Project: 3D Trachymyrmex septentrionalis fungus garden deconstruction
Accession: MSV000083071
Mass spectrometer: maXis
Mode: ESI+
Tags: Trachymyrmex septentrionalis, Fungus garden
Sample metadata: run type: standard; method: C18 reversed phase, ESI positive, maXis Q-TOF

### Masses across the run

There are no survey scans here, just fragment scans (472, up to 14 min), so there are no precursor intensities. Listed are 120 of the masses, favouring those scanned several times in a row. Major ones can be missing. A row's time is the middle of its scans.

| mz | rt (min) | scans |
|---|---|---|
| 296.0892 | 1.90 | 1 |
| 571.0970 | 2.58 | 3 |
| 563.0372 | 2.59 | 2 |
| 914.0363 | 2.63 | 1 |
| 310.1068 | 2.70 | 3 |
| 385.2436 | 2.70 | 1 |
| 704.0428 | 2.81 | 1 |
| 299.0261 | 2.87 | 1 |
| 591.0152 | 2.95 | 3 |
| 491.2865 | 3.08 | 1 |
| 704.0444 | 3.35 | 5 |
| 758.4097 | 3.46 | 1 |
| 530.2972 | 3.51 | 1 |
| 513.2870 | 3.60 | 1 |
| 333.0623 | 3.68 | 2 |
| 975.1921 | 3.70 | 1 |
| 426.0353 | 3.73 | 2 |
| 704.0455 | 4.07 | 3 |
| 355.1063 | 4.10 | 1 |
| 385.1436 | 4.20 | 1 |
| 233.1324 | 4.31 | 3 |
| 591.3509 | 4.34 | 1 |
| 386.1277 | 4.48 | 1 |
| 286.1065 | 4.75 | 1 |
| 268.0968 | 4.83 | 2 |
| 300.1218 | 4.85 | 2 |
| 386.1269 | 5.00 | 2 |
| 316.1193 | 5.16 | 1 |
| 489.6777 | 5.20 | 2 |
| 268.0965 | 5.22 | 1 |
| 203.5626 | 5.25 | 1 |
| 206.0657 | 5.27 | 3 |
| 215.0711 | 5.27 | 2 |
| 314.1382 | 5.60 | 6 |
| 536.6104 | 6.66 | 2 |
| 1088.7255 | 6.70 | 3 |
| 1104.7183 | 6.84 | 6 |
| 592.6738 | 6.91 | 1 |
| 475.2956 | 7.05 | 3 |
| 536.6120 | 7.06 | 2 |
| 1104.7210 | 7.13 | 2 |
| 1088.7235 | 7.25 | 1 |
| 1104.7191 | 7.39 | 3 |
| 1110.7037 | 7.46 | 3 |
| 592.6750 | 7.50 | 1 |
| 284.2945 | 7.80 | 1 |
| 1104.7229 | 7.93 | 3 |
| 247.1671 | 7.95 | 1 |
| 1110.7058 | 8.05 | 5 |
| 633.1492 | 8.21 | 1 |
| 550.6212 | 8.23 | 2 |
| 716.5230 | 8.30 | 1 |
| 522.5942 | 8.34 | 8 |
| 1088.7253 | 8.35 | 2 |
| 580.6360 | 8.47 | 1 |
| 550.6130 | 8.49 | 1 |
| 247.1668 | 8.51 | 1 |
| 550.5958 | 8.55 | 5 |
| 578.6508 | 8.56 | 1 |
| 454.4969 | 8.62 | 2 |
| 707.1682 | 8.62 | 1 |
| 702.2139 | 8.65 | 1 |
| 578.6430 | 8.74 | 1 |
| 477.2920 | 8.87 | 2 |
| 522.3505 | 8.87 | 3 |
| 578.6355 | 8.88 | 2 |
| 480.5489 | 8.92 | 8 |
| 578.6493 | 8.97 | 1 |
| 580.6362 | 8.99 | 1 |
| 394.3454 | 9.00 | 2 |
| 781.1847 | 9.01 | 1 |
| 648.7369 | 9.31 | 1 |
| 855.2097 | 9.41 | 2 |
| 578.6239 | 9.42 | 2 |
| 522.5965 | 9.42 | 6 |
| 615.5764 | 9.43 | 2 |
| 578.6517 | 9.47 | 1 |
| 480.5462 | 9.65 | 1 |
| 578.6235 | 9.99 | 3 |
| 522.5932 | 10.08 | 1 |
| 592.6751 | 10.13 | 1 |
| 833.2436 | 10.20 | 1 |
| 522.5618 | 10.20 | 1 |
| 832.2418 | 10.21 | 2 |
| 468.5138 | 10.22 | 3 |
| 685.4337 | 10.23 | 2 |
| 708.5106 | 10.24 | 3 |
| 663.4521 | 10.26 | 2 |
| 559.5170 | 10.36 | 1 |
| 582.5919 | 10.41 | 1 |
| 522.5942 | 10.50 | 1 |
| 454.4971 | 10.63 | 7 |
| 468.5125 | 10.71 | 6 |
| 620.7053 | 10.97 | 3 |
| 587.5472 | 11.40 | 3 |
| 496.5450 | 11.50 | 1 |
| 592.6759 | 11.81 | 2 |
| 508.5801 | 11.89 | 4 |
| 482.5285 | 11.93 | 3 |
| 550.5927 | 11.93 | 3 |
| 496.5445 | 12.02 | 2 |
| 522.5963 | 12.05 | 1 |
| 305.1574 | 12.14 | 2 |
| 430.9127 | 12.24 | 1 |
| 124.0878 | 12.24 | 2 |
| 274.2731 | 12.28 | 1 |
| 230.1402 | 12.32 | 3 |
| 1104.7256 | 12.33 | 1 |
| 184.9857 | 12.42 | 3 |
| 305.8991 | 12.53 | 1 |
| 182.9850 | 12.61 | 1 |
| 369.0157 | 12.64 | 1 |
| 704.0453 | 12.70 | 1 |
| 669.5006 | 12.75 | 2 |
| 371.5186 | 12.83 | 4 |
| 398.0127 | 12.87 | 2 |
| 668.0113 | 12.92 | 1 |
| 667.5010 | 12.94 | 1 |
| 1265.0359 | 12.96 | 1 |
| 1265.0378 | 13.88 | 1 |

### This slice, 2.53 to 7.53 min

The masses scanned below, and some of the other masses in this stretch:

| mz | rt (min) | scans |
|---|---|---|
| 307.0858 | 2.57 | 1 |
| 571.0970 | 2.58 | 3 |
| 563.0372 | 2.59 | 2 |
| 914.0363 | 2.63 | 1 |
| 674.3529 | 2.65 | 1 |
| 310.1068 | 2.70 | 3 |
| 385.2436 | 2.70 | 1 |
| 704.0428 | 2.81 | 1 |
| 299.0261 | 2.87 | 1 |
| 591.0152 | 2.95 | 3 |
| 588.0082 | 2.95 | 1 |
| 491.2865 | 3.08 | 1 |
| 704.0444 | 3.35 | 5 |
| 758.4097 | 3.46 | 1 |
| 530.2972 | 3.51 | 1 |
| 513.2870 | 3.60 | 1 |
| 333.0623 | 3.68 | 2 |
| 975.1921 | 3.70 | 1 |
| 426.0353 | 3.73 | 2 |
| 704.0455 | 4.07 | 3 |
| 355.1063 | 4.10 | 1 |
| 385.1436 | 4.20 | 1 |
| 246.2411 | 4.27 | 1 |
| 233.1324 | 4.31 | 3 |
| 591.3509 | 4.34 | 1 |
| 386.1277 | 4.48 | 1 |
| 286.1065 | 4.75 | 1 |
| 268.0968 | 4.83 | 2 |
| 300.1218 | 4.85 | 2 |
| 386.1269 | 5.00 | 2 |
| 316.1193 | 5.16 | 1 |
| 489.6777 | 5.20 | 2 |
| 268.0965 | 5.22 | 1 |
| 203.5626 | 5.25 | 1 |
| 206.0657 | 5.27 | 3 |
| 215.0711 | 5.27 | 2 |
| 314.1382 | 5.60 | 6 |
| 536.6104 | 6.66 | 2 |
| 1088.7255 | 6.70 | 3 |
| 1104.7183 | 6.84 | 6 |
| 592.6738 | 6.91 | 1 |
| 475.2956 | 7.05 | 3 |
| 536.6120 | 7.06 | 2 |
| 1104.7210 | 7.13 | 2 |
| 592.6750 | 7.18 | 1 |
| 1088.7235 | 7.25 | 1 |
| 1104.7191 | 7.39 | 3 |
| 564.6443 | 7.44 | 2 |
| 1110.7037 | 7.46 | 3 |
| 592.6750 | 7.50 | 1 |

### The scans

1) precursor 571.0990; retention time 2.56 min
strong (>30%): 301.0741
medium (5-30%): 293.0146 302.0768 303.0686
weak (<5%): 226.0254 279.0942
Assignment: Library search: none. Ranked ion formulas (unconfirmed): C17H23N4O18+ 0.09.

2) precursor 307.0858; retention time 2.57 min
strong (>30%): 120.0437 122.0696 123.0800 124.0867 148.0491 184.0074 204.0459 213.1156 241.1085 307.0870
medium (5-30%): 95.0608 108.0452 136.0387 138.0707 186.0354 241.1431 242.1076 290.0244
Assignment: [M+H]+ of C13H14N4O3S, probably Cc1cc(C)nc(NS(=O)(=O)c2ccc(NC=O)cc2)n1. Estimated probability 0.70. Likely class: Benzene and substituted derivatives.
Candidates for C13H14N4O3S [M+H]+, with the chance of each:
Cc1cc(C)nc(NS(=O)(=O)c2ccc(NC=O)cc2)n1 (0.70)
something else (0.30)
Annotated peaks:
m/z 95.0608 C5H7N2+
m/z 108.0452 C6H6NO+
m/z 120.0437 C5H4N4+•
m/z 123.0800 C8H11O+
m/z 124.0867 C6H10N3+ from *Nc1nc(C)cc(C)n1
m/z 184.0074 C7H6NO3S+ from *S(=O)(=O)c1ccc(NC=O)cc1
m/z 186.0354 C8H10O3S+•
m/z 204.0459 C9H8N4S+•
m/z 213.1156 C12H13N4+ (loss of CH2O3S)
m/z 241.1085 C13H13N4O+ (loss of H2O2S)
m/z 307.0870 precursor

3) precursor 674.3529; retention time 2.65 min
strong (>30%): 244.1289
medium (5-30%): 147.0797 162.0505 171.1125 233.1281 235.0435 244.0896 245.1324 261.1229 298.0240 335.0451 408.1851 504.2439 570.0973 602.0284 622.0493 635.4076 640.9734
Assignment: C32H48N7O9+; most likely C32H47N7O9 as [M+H]+. No structure assigned. This scan alone may not settle the call. Estimated probability 0.82.
Candidates for C32H47N7O9 [M+H]+, with the chance of each:
CC(N)C(=O)NC(C(=O)N1CCCC1C(=O)NC(Cc1ccc(O)cc1)C(=O)N1CCCC1C(=O)NC(CCC(N)=O)C(=O)O)C(C)C (0.29)
something else (0.71)
Annotated peaks:
m/z 147.0797 C8H9N3+•
m/z 171.1125 C8H15N2O2+
m/z 408.1851 C13H26N7O8+

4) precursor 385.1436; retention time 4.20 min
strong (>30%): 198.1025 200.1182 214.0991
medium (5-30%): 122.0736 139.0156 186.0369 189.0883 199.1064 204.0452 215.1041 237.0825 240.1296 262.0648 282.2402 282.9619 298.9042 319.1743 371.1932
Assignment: C18H21N6O2S+; most likely C18H20N6O2S as [M+H]+. No structure assigned.

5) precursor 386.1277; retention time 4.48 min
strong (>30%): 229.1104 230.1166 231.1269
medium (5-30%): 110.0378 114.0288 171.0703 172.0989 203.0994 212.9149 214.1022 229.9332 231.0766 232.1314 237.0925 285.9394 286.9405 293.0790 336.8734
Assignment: C18H20N5O3S+; most likely C18H19N5O3S as [M+H]+. No structure assigned. Estimated probability 0.80.
Candidates for C18H19N5O3S [M+H]+, with the chance of each:
Nc1ccc(S(=O)(=O)Nc2nc3ccccc3nc2N2CCOCC2)cc1 (0.30)
something else (0.70)
Annotated peaks:
m/z 171.0703 C6H11N4S+
m/z 172.0989 C11H12N2+•
m/z 231.0766 C12H11N2O3+
m/z 231.1269 C14H17NO2+•

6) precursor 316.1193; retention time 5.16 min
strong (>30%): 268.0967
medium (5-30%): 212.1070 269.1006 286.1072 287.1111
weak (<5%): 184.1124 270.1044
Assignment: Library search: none. Ranked ion formulas (unconfirmed): C17H18NO5+ 0.29.

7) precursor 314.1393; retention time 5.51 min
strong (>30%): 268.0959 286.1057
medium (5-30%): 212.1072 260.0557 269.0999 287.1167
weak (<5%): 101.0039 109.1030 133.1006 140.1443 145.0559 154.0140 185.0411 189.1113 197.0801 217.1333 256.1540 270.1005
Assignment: Composition C18H20NO4+; not identified further. This scan alone may not settle the call.

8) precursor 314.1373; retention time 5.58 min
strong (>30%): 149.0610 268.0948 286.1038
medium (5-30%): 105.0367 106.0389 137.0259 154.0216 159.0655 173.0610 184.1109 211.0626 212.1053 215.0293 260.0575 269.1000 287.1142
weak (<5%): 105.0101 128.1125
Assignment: Composition C18H20NO4+; not identified further. This scan alone may not settle the call.

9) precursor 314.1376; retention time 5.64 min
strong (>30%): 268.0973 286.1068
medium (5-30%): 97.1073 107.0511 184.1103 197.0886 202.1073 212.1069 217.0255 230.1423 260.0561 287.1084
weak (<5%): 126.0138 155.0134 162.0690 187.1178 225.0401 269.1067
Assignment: [M+H]+ of C18H19NO4, probably Coumarin 314, CCOC(=O)c1cc2cc3c4c(c2oc1=O)CCCN4CCC3. Estimated probability 0.90. Likely class: Coumarins and derivatives.
Candidates for C18H19NO4 [M+H]+, with the chance of each:
Coumarin 314, CCOC(=O)c1cc2cc3c4c(c2oc1=O)CCCN4CCC3 (0.90)
something else (0.10)
Annotated peaks:
m/z 212.1069 C14H14NO+
m/z 268.0973 C16H14NO3+ (loss of C2H6O)
m/z 286.1068 C16H16NO4+ (loss of C2H4)

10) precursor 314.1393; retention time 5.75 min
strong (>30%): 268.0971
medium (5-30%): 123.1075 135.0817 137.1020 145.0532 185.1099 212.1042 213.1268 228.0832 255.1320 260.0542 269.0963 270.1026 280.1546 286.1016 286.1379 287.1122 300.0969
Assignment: C18H20NO4+; most likely C18H19NO4 as [M+H]+. No structure assigned. This scan alone may not settle the call. Estimated probability 0.79.
Candidates for C18H19NO4 [M+H]+, with the chance of each:
Coumarin 314, CCOC(=O)c1cc2cc3c4c(c2oc1=O)CCCN4CCC3 (0.35)
ethyl N-benzoyl-tyrosinate, CCOC(=O)C(Cc1ccc(O)cc1)NC(=O)c1ccccc1 (0.03)
something else (0.62)
Annotated peaks:
m/z 135.0817 C9H11O+
m/z 212.1042 C11H16O4+•
m/z 213.1268 C15H17O+
m/z 228.0832 C17H10N+
m/z 268.0971 C16H14NO3+ (loss of C2H6O)

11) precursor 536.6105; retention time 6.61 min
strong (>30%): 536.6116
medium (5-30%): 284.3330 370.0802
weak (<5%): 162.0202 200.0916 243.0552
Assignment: C37H78N+; most likely C37H77N as [M+H]+. No structure assigned.

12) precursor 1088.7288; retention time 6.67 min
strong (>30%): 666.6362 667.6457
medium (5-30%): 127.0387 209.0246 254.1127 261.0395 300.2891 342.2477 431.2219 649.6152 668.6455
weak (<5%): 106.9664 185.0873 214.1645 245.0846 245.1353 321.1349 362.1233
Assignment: Tentative composition C54H107NO18P+. Estimated probability 0.73. Likely class: Sphingolipids.
Candidates for C54H106NO18P [M+H]+, with the chance of each:
MIPC t18:0/24:0, CCCCCCCCCCCCCCCCCCCCCCC(O)C(=O)NC(COP(=O)(O)OC1C(O)C(O)C(O)C(O)C1OC1OC(CO)C(O)C(O)C1O)C(O)C(O)CCCCCCCCCCCCCC (0.15)
something else (0.85)
Annotated peaks:
m/z 127.0387 C6H7O3+
m/z 300.2891 C18H38NO2+
m/z 649.6152 C42H81O4+

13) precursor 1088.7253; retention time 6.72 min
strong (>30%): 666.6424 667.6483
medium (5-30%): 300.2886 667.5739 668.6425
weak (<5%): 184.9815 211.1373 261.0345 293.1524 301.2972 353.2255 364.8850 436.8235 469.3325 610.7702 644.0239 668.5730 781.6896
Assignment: Tentative composition C54H107NO18P+. Estimated probability 0.73. Likely class: Sphingolipids.
Candidates for C54H106NO18P [M+H]+, with the chance of each:
MIPC t18:0/24:0, CCCCCCCCCCCCCCCCCCCCCCC(O)C(=O)NC(COP(=O)(O)OC1C(O)C(O)C(O)C(O)C1OC1OC(CO)C(O)C(O)C1O)C(O)C(O)CCCCCCCCCCCCCC (0.15)
something else (0.85)
Annotated peaks:
m/z 666.6424 C42H84NO4+

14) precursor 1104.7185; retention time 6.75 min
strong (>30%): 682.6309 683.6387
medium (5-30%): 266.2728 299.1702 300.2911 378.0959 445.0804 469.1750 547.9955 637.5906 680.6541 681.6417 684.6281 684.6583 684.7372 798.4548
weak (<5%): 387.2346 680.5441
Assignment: C54H107NO19P+; most likely C54H106NO19P as [M+H]+. No structure assigned. This scan alone may not settle the call. Estimated probability 0.70.
Candidates for C54H106NO19P [M+H]+, with the chance of each:
MIPC-D (C24), CCCCCCCCCCCCCCCCCCCCCC(O)C(O)C(=O)NC(COP(=O)(O)OC1C(O)C(O)C(O)C(O)C1OC1OC(CO)C(O)C(O)C1O)C(O)C(O)CCCCCCCCCCCCCC (0.19)
something else (0.81)
Annotated peaks:
m/z 299.1702 C12H27O8+
m/z 300.2911 C18H38NO2+
m/z 378.0959 C14H21NO9P+
m/z 387.2346 C27H31O2+
m/z 681.6417 C43H85O5+
m/z 682.6309 C42H85NO3P+
m/z 684.7372 C48H94N+

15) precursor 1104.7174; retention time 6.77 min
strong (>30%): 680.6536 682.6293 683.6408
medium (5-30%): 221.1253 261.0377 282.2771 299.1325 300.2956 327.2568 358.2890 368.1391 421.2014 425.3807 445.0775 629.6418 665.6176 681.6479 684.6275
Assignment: C54H107NO19P+; most likely C54H106NO19P as [M+H]+. No structure assigned. This scan alone may not settle the call. Estimated probability 0.70.
Candidates for C54H106NO19P [M+H]+, with the chance of each:
MIPC-D (C24), CCCCCCCCCCCCCCCCCCCCCC(O)C(O)C(=O)NC(COP(=O)(O)OC1C(O)C(O)C(O)C(O)C1OC1OC(CO)C(O)C(O)C1O)C(O)C(O)CCCCCCCCCCCCCC (0.19)
something else (0.81)
Annotated peaks:
m/z 261.0377 C6H14O9P+
m/z 425.3807 C30H49O+
m/z 682.6293 C42H85NO3P+

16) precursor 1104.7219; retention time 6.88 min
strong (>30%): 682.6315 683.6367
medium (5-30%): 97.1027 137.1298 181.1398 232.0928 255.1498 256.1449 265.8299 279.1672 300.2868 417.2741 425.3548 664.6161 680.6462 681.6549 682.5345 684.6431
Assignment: [M+H]+ of C54H106NO19P; a weak lead is MIPC-D (C24), CCCCCCCCCCCCCCCCCCCCCC(O)C(O)C(=O)NC(COP(=O)(O)OC1C(O)C(O)C(O)C(O)C1OC1OC(CO)C(O)C(O)C1O)C(O)C(O)CCCCCCCCCCCCCC or something close to it. Estimated probability 0.51.
Candidates for C54H106NO19P [M+H]+, with the chance of each:
MIPC-D (C24), CCCCCCCCCCCCCCCCCCCCCC(O)C(O)C(=O)NC(COP(=O)(O)OC1C(O)C(O)C(O)C(O)C1OC1OC(CO)C(O)C(O)C1O)C(O)C(O)CCCCCCCCCCCCCC (0.16)
something else (0.84)
Annotated peaks:
m/z 682.6315 C42H85NO3P+
m/z 684.6431 C42H87NO3P+

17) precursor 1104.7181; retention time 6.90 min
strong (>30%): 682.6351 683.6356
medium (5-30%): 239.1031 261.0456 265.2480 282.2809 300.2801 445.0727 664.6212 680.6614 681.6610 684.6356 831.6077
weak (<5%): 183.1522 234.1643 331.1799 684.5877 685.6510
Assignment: [M+H]+ of C54H106NO19P; a weak lead is MIPC-D (C24), CCCCCCCCCCCCCCCCCCCCCC(O)C(O)C(=O)NC(COP(=O)(O)OC1C(O)C(O)C(O)C(O)C1OC1OC(CO)C(O)C(O)C1O)C(O)C(O)CCCCCCCCCCCCCC or something close to it. Estimated probability 0.52.
Candidates for C54H106NO19P [M+H]+, with the chance of each:
MIPC-D (C24), CCCCCCCCCCCCCCCCCCCCCC(O)C(O)C(=O)NC(COP(=O)(O)OC1C(O)C(O)C(O)C(O)C1OC1OC(CO)C(O)C(O)C1O)C(O)C(O)CCCCCCCCCCCCCC (0.16)
something else (0.84)
Annotated peaks:
m/z 282.2809 C18H36NO+
m/z 682.6351 C42H84NO5+
m/z 685.6510 C46H85O3+
m/z 831.6077 C42H87O15+

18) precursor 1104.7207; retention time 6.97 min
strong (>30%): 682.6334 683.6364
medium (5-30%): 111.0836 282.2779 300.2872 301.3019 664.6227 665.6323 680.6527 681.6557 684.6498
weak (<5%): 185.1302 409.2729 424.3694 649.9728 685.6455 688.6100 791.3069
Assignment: [M+H]+ of C54H106NO19P; a weak lead is MIPC-D (C24), CCCCCCCCCCCCCCCCCCCCCC(O)C(O)C(=O)NC(COP(=O)(O)OC1C(O)C(O)C(O)C(O)C1OC1OC(CO)C(O)C(O)C1O)C(O)C(O)CCCCCCCCCCCCCC or something close to it. Estimated probability 0.52.
Candidates for C54H106NO19P [M+H]+, with the chance of each:
MIPC-D (C24), CCCCCCCCCCCCCCCCCCCCCC(O)C(O)C(=O)NC(COP(=O)(O)OC1C(O)C(O)C(O)C(O)C1OC1OC(CO)C(O)C(O)C1O)C(O)C(O)CCCCCCCCCCCCCC (0.16)
something else (0.84)
Annotated peaks:
m/z 664.6227 C42H82NO4+
m/z 682.6334 C42H84NO5+
m/z 684.6498 C42H86NO5+

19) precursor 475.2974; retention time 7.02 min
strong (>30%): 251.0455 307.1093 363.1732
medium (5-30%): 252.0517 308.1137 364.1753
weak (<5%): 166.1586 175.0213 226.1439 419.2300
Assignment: Tentative composition C28H44O4P+. The call may need more than this one scan. Estimated probability 0.71.
Candidates for C28H43O4P [M+H]+, with the chance of each:
bis(2,4-ditert-butylphenyl) hydrogen phosphate, CC(C)(C)c1ccc(OP(=O)(O)Oc2ccc(C(C)(C)C)cc2C(C)(C)C)c(C(C)(C)C)c1 (0.22)
bis(3,5-ditert-butyl-4-hydroxyphenyl)phosphinic acid, CC(C)(C)c1cc(P(=O)(O)c2cc(C(C)(C)C)c(O)c(C(C)(C)C)c2)cc(C(C)(C)C)c1O (0.04)
CC(C)(C)c1cc(-c2cc(C(C)(C)C)cc(C(C)(C)C)c2OP(O)O)c(O)c(C(C)(C)C)c1 (0.03)
bis(3,5-ditert-butylphenyl) hydrogen phosphate, CC(C)(C)c1cc(OP(=O)(O)Oc2cc(C(C)(C)C)cc(C(C)(C)C)c2)cc(C(C)(C)C)c1 (0.03)
something else (0.68)
Annotated peaks:
m/z 307.1093 C16H20O4P+
m/z 363.1732 C20H28O4P+

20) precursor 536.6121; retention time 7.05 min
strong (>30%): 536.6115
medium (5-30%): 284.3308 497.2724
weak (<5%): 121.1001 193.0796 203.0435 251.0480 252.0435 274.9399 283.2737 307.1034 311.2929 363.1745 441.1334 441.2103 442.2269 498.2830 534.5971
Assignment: Tentative composition C37H78N+.

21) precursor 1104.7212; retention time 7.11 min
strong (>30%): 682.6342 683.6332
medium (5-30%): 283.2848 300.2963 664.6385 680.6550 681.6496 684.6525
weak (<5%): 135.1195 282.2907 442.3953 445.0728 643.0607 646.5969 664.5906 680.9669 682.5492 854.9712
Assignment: [M+H]+ of C54H106NO19P; a weak lead is MIPC-D (C24), CCCCCCCCCCCCCCCCCCCCCC(O)C(O)C(=O)NC(COP(=O)(O)OC1C(O)C(O)C(O)C(O)C1OC1OC(CO)C(O)C(O)C1O)C(O)C(O)CCCCCCCCCCCCCC or something close to it. Estimated probability 0.52.
Candidates for C54H106NO19P [M+H]+, with the chance of each:
MIPC-D (C24), CCCCCCCCCCCCCCCCCCCCCC(O)C(O)C(=O)NC(COP(=O)(O)OC1C(O)C(O)C(O)C(O)C1OC1OC(CO)C(O)C(O)C1O)C(O)C(O)CCCCCCCCCCCCCC (0.16)
something else (0.84)
Annotated peaks:
m/z 664.5906 C41H78NO5+
m/z 680.6550 C43H86NO4+
m/z 682.5492 C36H76NO10+
m/z 682.6342 C42H84NO5+
m/z 684.6525 C42H86NO5+

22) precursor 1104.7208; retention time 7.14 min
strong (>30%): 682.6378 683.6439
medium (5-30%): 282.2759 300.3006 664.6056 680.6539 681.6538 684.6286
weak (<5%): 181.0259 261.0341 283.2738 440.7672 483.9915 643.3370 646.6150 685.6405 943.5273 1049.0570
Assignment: [M+H]+ of C54H106NO19P; a weak lead is MIPC-D (C24), CCCCCCCCCCCCCCCCCCCCCC(O)C(O)C(=O)NC(COP(=O)(O)OC1C(O)C(O)C(O)C(O)C1OC1OC(CO)C(O)C(O)C1O)C(O)C(O)CCCCCCCCCCCCCC or something close to it. Estimated probability 0.51.
Candidates for C54H106NO19P [M+H]+, with the chance of each:
MIPC-D (C24), CCCCCCCCCCCCCCCCCCCCCC(O)C(O)C(=O)NC(COP(=O)(O)OC1C(O)C(O)C(O)C(O)C1OC1OC(CO)C(O)C(O)C1O)C(O)C(O)CCCCCCCCCCCCCC (0.16)
something else (0.84)
Annotated peaks:
m/z 664.6056 C38H83NO5P+
m/z 682.6378 C42H84NO5+

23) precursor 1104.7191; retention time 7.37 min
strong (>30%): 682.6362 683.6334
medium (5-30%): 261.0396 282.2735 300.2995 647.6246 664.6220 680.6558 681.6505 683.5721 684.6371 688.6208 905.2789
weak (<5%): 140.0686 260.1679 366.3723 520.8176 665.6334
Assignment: [M+H]+ of C54H106NO19P; a weak lead is MIPC-D (C24), CCCCCCCCCCCCCCCCCCCCCC(O)C(O)C(=O)NC(COP(=O)(O)OC1C(O)C(O)C(O)C(O)C1OC1OC(CO)C(O)C(O)C1O)C(O)C(O)CCCCCCCCCCCCCC or something close to it. Estimated probability 0.52.
Candidates for C54H106NO19P [M+H]+, with the chance of each:
MIPC-D (C24), CCCCCCCCCCCCCCCCCCCCCC(O)C(O)C(=O)NC(COP(=O)(O)OC1C(O)C(O)C(O)C(O)C1OC1OC(CO)C(O)C(O)C1O)C(O)C(O)CCCCCCCCCCCCCC (0.16)
something else (0.84)
Annotated peaks:
m/z 366.3723 C24H48NO+
m/z 680.6558 C43H86NO4+
m/z 682.6362 C42H84NO5+

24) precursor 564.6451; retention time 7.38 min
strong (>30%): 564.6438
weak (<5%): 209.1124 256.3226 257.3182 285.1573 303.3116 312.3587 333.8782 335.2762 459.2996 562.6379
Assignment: Tentative composition C39H82N+. This scan alone may not settle the call.

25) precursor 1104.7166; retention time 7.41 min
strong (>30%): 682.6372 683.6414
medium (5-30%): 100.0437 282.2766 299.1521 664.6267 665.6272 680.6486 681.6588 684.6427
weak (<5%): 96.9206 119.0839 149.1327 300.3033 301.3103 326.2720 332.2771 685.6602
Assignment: [M+H]+ of C54H106NO19P; a weak lead is MIPC-D (C24), CCCCCCCCCCCCCCCCCCCCCC(O)C(O)C(=O)NC(COP(=O)(O)OC1C(O)C(O)C(O)C(O)C1OC1OC(CO)C(O)C(O)C1O)C(O)C(O)CCCCCCCCCCCCCC or something close to it. Estimated probability 0.52.
Candidates for C54H106NO19P [M+H]+, with the chance of each:
MIPC-D (C24), CCCCCCCCCCCCCCCCCCCCCC(O)C(O)C(=O)NC(COP(=O)(O)OC1C(O)C(O)C(O)C(O)C1OC1OC(CO)C(O)C(O)C1O)C(O)C(O)CCCCCCCCCCCCCC (0.17)
something else (0.83)
Annotated peaks:
m/z 326.2720 C19H36NO3+
m/z 664.6267 C42H82NO4+
m/z 682.6372 C42H84NO5+

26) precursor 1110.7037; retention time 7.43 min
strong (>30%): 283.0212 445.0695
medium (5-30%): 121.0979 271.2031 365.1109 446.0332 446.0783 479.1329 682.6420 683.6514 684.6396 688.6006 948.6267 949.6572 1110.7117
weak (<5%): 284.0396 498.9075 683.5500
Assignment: Tentative composition C54H106NNaO18P+. This scan alone may not settle the call.

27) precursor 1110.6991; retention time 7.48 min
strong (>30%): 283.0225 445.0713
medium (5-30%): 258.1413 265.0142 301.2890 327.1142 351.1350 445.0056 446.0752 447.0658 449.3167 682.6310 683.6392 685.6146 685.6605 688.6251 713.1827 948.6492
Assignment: Tentative composition C54H106NNaO18P+.

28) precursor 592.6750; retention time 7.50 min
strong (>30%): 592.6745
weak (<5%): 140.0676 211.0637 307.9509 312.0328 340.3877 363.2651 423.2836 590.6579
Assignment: Tentative composition C41H86N+.

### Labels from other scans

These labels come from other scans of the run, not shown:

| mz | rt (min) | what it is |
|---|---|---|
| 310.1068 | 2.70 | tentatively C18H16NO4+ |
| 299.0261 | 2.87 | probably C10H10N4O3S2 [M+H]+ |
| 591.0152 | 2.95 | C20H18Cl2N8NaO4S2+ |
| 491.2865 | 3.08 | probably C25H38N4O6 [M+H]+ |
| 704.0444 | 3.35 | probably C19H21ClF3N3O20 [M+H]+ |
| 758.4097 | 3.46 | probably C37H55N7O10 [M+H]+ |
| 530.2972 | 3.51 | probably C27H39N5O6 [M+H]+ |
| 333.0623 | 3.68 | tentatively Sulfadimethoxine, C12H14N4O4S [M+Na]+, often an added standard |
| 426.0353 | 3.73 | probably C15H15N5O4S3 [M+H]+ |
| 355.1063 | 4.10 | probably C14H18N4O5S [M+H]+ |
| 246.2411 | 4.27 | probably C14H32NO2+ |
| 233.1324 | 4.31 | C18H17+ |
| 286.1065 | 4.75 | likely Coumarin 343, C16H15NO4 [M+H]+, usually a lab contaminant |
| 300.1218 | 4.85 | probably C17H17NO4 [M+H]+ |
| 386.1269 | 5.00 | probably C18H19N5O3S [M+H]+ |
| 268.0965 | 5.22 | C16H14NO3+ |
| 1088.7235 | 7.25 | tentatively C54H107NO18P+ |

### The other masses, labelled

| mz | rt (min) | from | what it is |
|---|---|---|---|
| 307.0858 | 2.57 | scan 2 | likely Cc1cc(C)nc(NS(=O)(=O)c2ccc(NC=O)cc2)n1, C13H14N4O3S [M+H]+ |
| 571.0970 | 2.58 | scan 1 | unknown |
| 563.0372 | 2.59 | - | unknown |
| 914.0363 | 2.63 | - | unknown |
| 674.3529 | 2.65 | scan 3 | probably C32H47N7O9 [M+H]+ |
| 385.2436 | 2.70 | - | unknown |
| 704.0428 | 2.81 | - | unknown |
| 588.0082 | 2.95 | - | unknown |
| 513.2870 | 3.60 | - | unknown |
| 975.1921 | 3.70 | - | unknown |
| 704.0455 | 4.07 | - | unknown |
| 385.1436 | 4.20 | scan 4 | probably C18H20N6O2S [M+H]+ |
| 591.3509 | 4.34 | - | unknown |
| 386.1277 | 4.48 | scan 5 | probably C18H19N5O3S [M+H]+ |
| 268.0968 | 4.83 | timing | probably [M+H-H2O]+ of the molecule that gives 286.1065 (likely Coumarin 343), usually a lab contaminant |
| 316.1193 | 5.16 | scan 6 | unknown |
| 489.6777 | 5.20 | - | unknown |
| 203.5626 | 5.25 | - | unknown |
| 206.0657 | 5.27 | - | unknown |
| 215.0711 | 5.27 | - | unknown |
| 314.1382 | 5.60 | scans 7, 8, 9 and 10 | likely Coumarin 314, C18H19NO4 [M+H]+, usually a lab contaminant |
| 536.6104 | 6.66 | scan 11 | probably C37H77N [M+H]+ |
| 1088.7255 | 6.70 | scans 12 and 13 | tentatively C54H107NO18P+ |
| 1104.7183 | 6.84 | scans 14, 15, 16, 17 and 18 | tentatively MIPC-D (C24) or an isomer, C54H106NO19P [M+H]+ |
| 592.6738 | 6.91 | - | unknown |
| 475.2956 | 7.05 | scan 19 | tentatively C28H44O4P+ |
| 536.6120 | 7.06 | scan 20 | tentatively C37H78N+ |
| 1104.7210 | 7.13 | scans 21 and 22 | tentatively MIPC-D (C24) or an isomer, C54H106NO19P [M+H]+ |
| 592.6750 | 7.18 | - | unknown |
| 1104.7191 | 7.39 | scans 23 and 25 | tentatively MIPC-D (C24) or an isomer, C54H106NO19P [M+H]+ |
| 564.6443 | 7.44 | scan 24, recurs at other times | tentatively C39H82N+ (perhaps background, or a peak's tail) |
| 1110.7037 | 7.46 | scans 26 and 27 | tentatively C54H106NNaO18P+ |
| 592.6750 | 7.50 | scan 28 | tentatively C41H86N+ |

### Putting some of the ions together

- At 4.75 min, 2 masses probably come from one molecule, likely Coumarin 343 (C16H15NO4), usually a lab contaminant: 286.1065 [M+H]+ and 268.0968 [M+H-H2O]+.